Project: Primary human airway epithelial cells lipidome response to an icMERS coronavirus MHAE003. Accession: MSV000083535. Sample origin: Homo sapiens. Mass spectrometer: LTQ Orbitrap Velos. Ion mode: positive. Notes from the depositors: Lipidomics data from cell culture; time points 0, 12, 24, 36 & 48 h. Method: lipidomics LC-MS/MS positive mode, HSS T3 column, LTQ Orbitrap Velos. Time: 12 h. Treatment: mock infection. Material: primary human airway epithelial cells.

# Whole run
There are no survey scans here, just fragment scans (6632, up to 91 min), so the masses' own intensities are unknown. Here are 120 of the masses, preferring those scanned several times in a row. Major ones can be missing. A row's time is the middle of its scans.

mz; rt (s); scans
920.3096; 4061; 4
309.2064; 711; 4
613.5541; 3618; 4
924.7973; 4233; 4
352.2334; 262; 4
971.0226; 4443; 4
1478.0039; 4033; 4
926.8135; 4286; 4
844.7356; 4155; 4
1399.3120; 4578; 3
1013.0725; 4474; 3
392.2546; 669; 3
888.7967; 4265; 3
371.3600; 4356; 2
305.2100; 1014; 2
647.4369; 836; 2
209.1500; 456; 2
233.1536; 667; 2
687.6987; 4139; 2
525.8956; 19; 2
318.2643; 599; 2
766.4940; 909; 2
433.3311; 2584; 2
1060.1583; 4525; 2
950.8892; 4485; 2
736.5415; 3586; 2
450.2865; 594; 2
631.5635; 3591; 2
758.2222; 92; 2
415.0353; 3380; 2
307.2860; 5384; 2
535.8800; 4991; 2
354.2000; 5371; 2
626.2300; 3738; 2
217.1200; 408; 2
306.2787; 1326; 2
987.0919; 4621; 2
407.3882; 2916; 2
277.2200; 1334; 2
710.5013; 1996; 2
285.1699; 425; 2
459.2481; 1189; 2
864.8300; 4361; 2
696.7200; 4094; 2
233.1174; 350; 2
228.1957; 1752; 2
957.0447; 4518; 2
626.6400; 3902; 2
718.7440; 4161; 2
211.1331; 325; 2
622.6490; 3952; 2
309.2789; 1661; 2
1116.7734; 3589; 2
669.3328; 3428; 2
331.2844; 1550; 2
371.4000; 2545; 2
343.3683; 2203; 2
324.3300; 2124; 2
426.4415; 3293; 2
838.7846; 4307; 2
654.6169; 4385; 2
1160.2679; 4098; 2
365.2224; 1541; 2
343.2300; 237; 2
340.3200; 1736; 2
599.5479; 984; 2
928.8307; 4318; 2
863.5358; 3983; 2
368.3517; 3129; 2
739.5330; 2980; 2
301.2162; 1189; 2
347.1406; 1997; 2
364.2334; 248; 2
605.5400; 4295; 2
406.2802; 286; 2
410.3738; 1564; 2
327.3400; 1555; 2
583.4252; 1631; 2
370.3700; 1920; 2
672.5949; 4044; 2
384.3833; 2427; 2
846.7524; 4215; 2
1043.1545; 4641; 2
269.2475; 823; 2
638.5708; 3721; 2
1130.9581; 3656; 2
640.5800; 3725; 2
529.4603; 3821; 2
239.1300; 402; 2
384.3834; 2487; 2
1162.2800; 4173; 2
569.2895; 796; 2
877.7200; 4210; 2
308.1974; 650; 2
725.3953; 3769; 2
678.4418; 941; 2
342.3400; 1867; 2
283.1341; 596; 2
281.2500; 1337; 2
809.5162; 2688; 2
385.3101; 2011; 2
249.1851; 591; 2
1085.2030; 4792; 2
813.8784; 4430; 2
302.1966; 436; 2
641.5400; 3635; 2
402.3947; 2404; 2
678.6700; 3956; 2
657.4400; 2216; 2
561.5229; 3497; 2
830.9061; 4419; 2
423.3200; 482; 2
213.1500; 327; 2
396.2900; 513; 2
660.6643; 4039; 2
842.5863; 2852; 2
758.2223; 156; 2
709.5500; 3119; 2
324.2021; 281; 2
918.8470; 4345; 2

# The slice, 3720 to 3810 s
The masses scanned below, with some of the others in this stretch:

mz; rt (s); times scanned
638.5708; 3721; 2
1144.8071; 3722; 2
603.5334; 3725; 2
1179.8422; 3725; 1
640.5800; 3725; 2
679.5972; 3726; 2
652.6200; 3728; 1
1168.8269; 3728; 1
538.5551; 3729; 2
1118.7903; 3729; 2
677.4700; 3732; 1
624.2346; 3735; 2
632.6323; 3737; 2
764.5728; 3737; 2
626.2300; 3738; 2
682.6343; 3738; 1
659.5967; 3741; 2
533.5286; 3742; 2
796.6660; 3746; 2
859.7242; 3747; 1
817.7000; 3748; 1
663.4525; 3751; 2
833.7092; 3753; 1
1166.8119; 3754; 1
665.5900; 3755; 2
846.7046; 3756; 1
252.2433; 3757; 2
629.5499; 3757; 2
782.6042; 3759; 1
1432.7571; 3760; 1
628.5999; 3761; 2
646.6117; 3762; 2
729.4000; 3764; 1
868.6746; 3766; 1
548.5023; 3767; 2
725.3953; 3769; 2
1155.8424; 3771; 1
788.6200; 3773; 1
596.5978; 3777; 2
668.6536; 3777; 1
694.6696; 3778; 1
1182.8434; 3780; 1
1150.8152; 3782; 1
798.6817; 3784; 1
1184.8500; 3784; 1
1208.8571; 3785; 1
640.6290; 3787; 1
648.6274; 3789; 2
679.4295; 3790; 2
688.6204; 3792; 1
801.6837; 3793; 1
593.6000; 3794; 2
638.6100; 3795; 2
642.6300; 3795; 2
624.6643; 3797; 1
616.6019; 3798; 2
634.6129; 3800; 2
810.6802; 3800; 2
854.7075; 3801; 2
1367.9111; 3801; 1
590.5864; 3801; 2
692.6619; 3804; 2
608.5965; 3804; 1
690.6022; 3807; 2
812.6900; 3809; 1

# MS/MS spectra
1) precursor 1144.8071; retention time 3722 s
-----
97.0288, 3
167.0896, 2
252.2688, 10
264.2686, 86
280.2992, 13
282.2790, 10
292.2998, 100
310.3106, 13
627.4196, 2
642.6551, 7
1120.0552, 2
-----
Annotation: Tentative composition C62H114NO17+.
Peak assignments: 252.2688: C17H34N+; 264.2686: C18H34N+; 280.2992: C19H38N+; 282.2790: C18H36NO+; 292.2998: C20H38N+; 310.3106: C20H40NO+; 642.6551: C44H84NO+

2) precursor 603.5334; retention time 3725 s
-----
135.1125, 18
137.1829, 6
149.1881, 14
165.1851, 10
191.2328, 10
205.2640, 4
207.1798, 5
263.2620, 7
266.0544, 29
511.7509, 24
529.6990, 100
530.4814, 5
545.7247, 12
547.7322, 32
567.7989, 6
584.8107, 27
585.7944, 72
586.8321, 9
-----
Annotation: Tentative composition C39H71O4+.

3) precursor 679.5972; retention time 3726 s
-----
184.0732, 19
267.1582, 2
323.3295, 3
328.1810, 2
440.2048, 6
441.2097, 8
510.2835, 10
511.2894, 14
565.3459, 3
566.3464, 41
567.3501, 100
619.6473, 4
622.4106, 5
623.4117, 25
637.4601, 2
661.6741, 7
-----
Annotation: Ion formula C41H79N2O5+; adduct and structure open. This ion alone may not settle the call.

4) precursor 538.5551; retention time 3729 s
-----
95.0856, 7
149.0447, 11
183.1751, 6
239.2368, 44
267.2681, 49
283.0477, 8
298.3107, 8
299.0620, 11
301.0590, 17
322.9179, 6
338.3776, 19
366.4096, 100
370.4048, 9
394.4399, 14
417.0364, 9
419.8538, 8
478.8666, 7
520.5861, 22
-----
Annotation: C35H72NO2+; most likely C35H71NO2 as [M+H]+. No structure assigned.
Peak assignments: 95.0856: C7H11+; 183.1751: C12H23O+; 239.2368: C16H31O+; 267.2681: C18H35O+; 298.3107: C19H40NO+; 338.3776: C23H48N+; 366.4096: C25H52N+; 370.4048: C24H52NO+; 394.4399: C27H56N+

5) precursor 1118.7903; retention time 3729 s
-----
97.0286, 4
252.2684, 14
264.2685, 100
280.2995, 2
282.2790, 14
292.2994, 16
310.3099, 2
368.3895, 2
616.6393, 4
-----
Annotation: Tentatively CCCCCCCCCCCCCC=CC(O)C(COC1OC(CO)C(OC2OC(CO)C(OC3OC(CO)C(O)C(O)C3O)C(O)C2O)C(O)C1O)NC(=O)CCCCCCCCCCCCCCCCCCCCCCC or a related isomer (C60H113NO18, [M+H-H2O]+). Likely class: Sphingolipids.
Candidates for C60H113NO18 [M+H-H2O]+, with the chance of each: CCCCCCCCCCCCCC=CC(O)C(COC1OC(CO)C(OC2OC(CO)C(OC3OC(CO)C(O)C(O)C3O)C(O)C2O)C(O)C1O)NC(=O)CCCCCCCCCCCCCCCCCCCCCCC (0.25); CCCCCCCCCCCCCC=CC(O)C(COC1OC(CO)C(O)C(OC2OC(CO)C(O)C(O)C2O)C1OC1OC(CO)C(O)C(O)C1O)NC(=O)CCCCCCCCCCCCCCCCCCCCCCC (0.07); CCCCCCCCCCCCCC=CC(O)C(COC1OC(COC2OC(CO)C(OC3OC(CO)C(O)C(O)C3O)C(O)C2O)C(O)C(O)C1O)NC(=O)CCCCCCCCCCCCCCCCCCCCCCC (0.06); iGb3Cer d18:1/24:0, CCCCCCCCCCCCCC=CC(O)C(COC1OC(CO)C(OC2OC(CO)C(O)C(OC3OC(CO)C(O)C(O)C3O)C2O)C(O)C1O)NC(=O)CCCCCCCCCCCCCCCCCCCCCCC (0.06); something else (0.56)
Peak assignments: 252.2684: C17H34N+; 264.2685: C18H34N+; 282.2790: C18H36NO+; 292.2994: C20H38N+

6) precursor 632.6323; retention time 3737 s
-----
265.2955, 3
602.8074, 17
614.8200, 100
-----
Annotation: Ion formula C42H82NO2+; adduct and structure open. A better scan would help confirm this. Some main peaks are unassigned, so the spectrum may be mixed.

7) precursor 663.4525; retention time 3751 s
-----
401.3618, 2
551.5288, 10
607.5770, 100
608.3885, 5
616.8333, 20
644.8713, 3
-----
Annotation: Ion formula C42H64O4P+; adduct and structure open. A better scan would help confirm this. Some main peaks are unassigned, so the spectrum may be mixed.

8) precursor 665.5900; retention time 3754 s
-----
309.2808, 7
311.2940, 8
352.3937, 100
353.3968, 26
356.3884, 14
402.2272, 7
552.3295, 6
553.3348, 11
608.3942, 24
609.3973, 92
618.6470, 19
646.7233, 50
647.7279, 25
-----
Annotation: Tentative composition C41H78NO5+. The selected precursor is its M+1 isotope peak.

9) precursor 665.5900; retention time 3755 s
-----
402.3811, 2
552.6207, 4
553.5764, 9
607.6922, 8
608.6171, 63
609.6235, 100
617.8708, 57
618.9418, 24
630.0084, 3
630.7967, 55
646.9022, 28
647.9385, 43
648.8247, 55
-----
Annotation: Tentative composition C41H78NO5+. The selected precursor is its M+1 isotope peak.

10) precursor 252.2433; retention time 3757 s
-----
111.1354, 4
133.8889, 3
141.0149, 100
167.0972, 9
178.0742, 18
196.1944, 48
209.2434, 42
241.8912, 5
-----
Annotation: Ion formula C15H30N3+; adduct and structure open. A better scan would help confirm this. Some main peaks are unassigned, so the spectrum may be mixed.

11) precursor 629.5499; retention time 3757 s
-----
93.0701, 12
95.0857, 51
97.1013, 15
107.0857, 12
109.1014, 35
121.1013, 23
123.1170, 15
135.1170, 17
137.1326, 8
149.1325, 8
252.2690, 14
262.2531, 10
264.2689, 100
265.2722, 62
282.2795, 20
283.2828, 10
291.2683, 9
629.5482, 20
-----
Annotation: Reads as inorganic or metal-containing ion. A better scan would help confirm this.

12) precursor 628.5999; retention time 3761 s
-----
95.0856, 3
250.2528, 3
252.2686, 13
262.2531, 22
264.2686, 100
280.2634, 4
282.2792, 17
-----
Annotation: Ion formula C42H78NO2+; adduct and structure open.
Peak assignments: 252.2686: C17H34N+; 262.2531: C18H32N+; 264.2686: C18H34N+; 282.2792: C18H36NO+

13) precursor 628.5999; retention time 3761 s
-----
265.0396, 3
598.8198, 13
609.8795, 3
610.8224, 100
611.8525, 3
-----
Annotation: Ion formula C42H78NO2+; adduct and structure open. A better scan would help confirm this. Some main peaks are unassigned, so the spectrum may be mixed.

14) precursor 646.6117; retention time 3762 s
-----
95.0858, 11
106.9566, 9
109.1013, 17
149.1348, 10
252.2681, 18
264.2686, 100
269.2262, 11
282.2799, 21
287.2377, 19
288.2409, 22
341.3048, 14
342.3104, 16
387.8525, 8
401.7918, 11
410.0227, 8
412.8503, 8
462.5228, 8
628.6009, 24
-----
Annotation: [M+H]+ of Cer 18:1;O2/24:2, C42H79NO3 (rule-based lipid annotation).
Peak assignments: 95.0858: C7H11+; 109.1013: C8H13+; 252.2681: C17H34N+; 264.2686: C18H34N+; 269.2262: C20H29+; 282.2799: C18H36NO+; 287.2377: C20H31O+; 341.3048: C21H41O3+; 628.6009: C42H78NO2+

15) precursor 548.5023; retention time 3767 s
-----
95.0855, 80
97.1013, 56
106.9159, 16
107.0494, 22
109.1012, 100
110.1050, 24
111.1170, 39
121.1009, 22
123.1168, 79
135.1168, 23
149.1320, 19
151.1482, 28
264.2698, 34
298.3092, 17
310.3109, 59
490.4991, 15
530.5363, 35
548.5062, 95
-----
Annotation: Tentative composition C35H66NO3+.
Peak assignments: 95.0855: C7H11+; 97.1013: C7H13+; 107.0494: C7H7O+; 109.1012: C8H13+; 111.1170: C8H15+; 121.1009: C9H13+; 123.1168: C9H15+; 135.1168: C10H15+; 149.1320: C11H17+; 151.1482: C11H19+; 264.2698: C18H34N+; 298.3092: C19H40NO+; 310.3109: C20H40NO+; 490.4991: C33H64NO+; 548.5062: C35H66NO3+ (precursor)

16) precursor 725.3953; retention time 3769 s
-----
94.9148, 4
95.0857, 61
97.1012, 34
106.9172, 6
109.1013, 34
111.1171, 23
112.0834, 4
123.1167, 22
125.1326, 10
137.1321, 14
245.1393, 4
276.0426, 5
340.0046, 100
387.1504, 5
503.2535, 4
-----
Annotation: By mass alone: 137.1321 C10H17+, 125.1326 C9H17+, 123.1167 C9H15+, 111.1171 C8H15+, 109.1013 C8H13+, 97.1012 C7H13+, 95.0857 C7H11+. No formula scored well. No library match.

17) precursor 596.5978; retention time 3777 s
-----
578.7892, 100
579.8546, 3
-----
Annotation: Tentative composition C38H78NO3+. Some main peaks are unassigned, so the spectrum may be mixed.

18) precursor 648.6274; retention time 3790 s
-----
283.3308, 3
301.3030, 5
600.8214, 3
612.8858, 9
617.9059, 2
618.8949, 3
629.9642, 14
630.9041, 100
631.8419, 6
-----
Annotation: Ion formula C42H82NO3+; adduct and structure open. A better scan would help confirm this.

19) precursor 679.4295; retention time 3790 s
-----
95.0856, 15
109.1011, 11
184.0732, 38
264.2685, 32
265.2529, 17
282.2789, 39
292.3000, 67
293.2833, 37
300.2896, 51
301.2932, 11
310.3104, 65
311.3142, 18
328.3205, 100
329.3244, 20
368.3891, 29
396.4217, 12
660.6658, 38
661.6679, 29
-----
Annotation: By mass alone: 109.1011 C8H13+, 95.0856 C7H11+. No formula scored well. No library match.

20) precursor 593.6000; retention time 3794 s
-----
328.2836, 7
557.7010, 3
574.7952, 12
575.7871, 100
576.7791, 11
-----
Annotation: Ion formula C38H77N2O2+; adduct and structure open. A better scan would help confirm this.

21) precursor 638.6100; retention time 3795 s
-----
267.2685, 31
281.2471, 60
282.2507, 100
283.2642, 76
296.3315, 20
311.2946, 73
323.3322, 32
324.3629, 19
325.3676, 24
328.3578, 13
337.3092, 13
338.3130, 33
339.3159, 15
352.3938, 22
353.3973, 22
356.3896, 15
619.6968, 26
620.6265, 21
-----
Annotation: No formula scored well. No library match.

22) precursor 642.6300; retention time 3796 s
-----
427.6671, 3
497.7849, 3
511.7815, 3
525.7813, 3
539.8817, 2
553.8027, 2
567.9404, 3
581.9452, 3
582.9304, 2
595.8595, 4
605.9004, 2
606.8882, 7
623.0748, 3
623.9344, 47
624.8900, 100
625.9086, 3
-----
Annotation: Reads as inorganic or metal-containing ion. A better scan would help confirm this.

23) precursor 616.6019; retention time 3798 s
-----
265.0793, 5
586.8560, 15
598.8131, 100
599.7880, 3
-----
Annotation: Ion formula C41H78NO2+; adduct and structure open. A better scan would help confirm this. Some main peaks are unassigned, so the spectrum may be mixed.

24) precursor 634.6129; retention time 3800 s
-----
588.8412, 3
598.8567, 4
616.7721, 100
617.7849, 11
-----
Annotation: Ion formula C41H80NO3+; adduct and structure open. A better scan would help confirm this. Some main peaks are unassigned, so the spectrum may be mixed.

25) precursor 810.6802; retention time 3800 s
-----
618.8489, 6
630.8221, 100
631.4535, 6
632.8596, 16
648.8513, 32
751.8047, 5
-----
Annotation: Tentative composition C48H92NO8+. Some main peaks are unassigned, so the spectrum may be mixed.

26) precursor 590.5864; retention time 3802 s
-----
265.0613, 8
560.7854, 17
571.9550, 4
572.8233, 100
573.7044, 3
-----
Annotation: Ion formula C39H76NO2+; adduct and structure open. A better scan would help confirm this. Some main peaks are unassigned, so the spectrum may be mixed.

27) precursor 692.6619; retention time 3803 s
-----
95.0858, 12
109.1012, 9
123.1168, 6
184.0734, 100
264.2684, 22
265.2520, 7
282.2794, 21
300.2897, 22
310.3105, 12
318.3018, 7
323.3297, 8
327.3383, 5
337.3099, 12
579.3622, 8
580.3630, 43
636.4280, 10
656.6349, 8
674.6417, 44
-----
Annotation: Reads as inorganic or metal-containing ion. A better scan would help confirm this.

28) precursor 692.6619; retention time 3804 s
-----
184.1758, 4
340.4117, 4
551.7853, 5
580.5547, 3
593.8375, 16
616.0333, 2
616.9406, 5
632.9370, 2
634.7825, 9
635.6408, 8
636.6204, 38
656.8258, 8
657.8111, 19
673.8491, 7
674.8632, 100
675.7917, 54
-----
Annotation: Reads as inorganic or metal-containing ion. A better scan would help confirm this.

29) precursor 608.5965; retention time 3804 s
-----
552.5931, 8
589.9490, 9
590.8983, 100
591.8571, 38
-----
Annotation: Ion formula C39H78NO3+; adduct and structure open. A better scan would help confirm this.

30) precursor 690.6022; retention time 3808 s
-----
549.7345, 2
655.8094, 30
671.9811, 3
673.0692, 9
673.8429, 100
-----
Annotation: Ion formula C43H80NO5+; adduct and structure open. A better scan would help confirm this. Some main peaks are unassigned, so the spectrum may be mixed.

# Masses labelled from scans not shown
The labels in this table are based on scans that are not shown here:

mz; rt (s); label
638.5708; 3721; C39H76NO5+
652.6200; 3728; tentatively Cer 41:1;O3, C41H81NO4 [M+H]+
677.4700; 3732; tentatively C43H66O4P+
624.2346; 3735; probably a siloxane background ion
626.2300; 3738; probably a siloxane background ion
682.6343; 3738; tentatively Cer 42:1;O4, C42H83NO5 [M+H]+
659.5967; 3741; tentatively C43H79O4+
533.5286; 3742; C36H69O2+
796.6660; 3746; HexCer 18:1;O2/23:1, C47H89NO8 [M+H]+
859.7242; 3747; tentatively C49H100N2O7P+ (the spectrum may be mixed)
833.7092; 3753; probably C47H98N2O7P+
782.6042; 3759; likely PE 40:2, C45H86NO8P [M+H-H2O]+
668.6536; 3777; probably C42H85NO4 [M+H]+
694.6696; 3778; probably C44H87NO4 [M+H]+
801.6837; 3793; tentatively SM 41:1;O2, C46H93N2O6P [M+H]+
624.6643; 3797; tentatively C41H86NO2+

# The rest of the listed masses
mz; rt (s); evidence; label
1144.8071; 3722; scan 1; tentatively C62H114NO17+
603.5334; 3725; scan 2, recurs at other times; tentatively C39H71O4+ (perhaps background, or a peak's tail)
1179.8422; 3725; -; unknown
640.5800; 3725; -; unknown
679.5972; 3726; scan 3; probably C41H79N2O5+
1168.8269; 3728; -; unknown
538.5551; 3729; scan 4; probably C35H71NO2 [M+H]+
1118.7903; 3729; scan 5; tentatively CCCCCCCCCCCCCC=CC(O)C(COC1OC(CO)C(OC2OC(CO)C(OC3OC(CO)C(O)C(O)C3O)C(O)C2O)C(O)C1O)NC(=O)CCCCCCCCCCCCCCCCCCCCCCC or an isomer, C60H113NO18 [M+H-H2O]+
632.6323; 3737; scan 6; probably C42H82NO2+ (the spectrum may be mixed)
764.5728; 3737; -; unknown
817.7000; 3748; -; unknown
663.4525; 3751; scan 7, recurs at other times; probably C42H64O4P+ (the spectrum may be mixed) (perhaps background, or a peak's tail)
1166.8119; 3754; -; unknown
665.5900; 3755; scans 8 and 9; perhaps an isotope peak of C41H78NO5+
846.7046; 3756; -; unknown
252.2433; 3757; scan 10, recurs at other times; probably C15H30N3+ (the spectrum may be mixed) (perhaps background, or a peak's tail)
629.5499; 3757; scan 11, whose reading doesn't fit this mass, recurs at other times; unknown (perhaps background, or a peak's tail)
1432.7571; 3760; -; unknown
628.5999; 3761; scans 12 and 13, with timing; probably [M+H-H2O]+ of the molecule that gives 646.6117 (Cer 18:1;O2/24:2)
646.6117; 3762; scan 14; Cer 18:1;O2/24:2, C42H79NO3 [M+H]+
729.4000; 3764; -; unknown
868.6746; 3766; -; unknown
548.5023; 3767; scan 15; tentatively C35H66NO3+
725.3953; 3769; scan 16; unknown
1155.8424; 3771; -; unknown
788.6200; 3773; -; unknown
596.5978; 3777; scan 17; tentatively C38H78NO3+ (the spectrum may be mixed)
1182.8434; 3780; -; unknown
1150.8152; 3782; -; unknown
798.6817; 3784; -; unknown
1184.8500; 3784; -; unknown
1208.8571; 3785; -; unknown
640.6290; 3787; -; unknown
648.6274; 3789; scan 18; probably C42H82NO3+
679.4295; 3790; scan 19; unknown
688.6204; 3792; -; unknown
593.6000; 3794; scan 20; probably C38H77N2O2+
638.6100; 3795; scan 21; unknown
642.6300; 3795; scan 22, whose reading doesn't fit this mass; unknown
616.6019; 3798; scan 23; probably C41H78NO2+ (the spectrum may be mixed)
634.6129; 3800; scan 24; probably C41H80NO3+ (the spectrum may be mixed)
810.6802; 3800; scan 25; tentatively C48H92NO8+ (the spectrum may be mixed)
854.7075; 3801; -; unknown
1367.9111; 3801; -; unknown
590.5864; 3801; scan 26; probably C39H76NO2+ (the spectrum may be mixed)
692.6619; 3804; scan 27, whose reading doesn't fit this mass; unknown
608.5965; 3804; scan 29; probably C39H78NO3+
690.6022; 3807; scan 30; probably C43H80NO5+ (the spectrum may be mixed)
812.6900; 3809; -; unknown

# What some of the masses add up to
- At 3762 s, 2 masses probably come from one molecule, Cer 18:1;O2/24:2 (C42H79NO3): 646.6117 [M+H]+ and 628.5999 [M+H-H2O]+.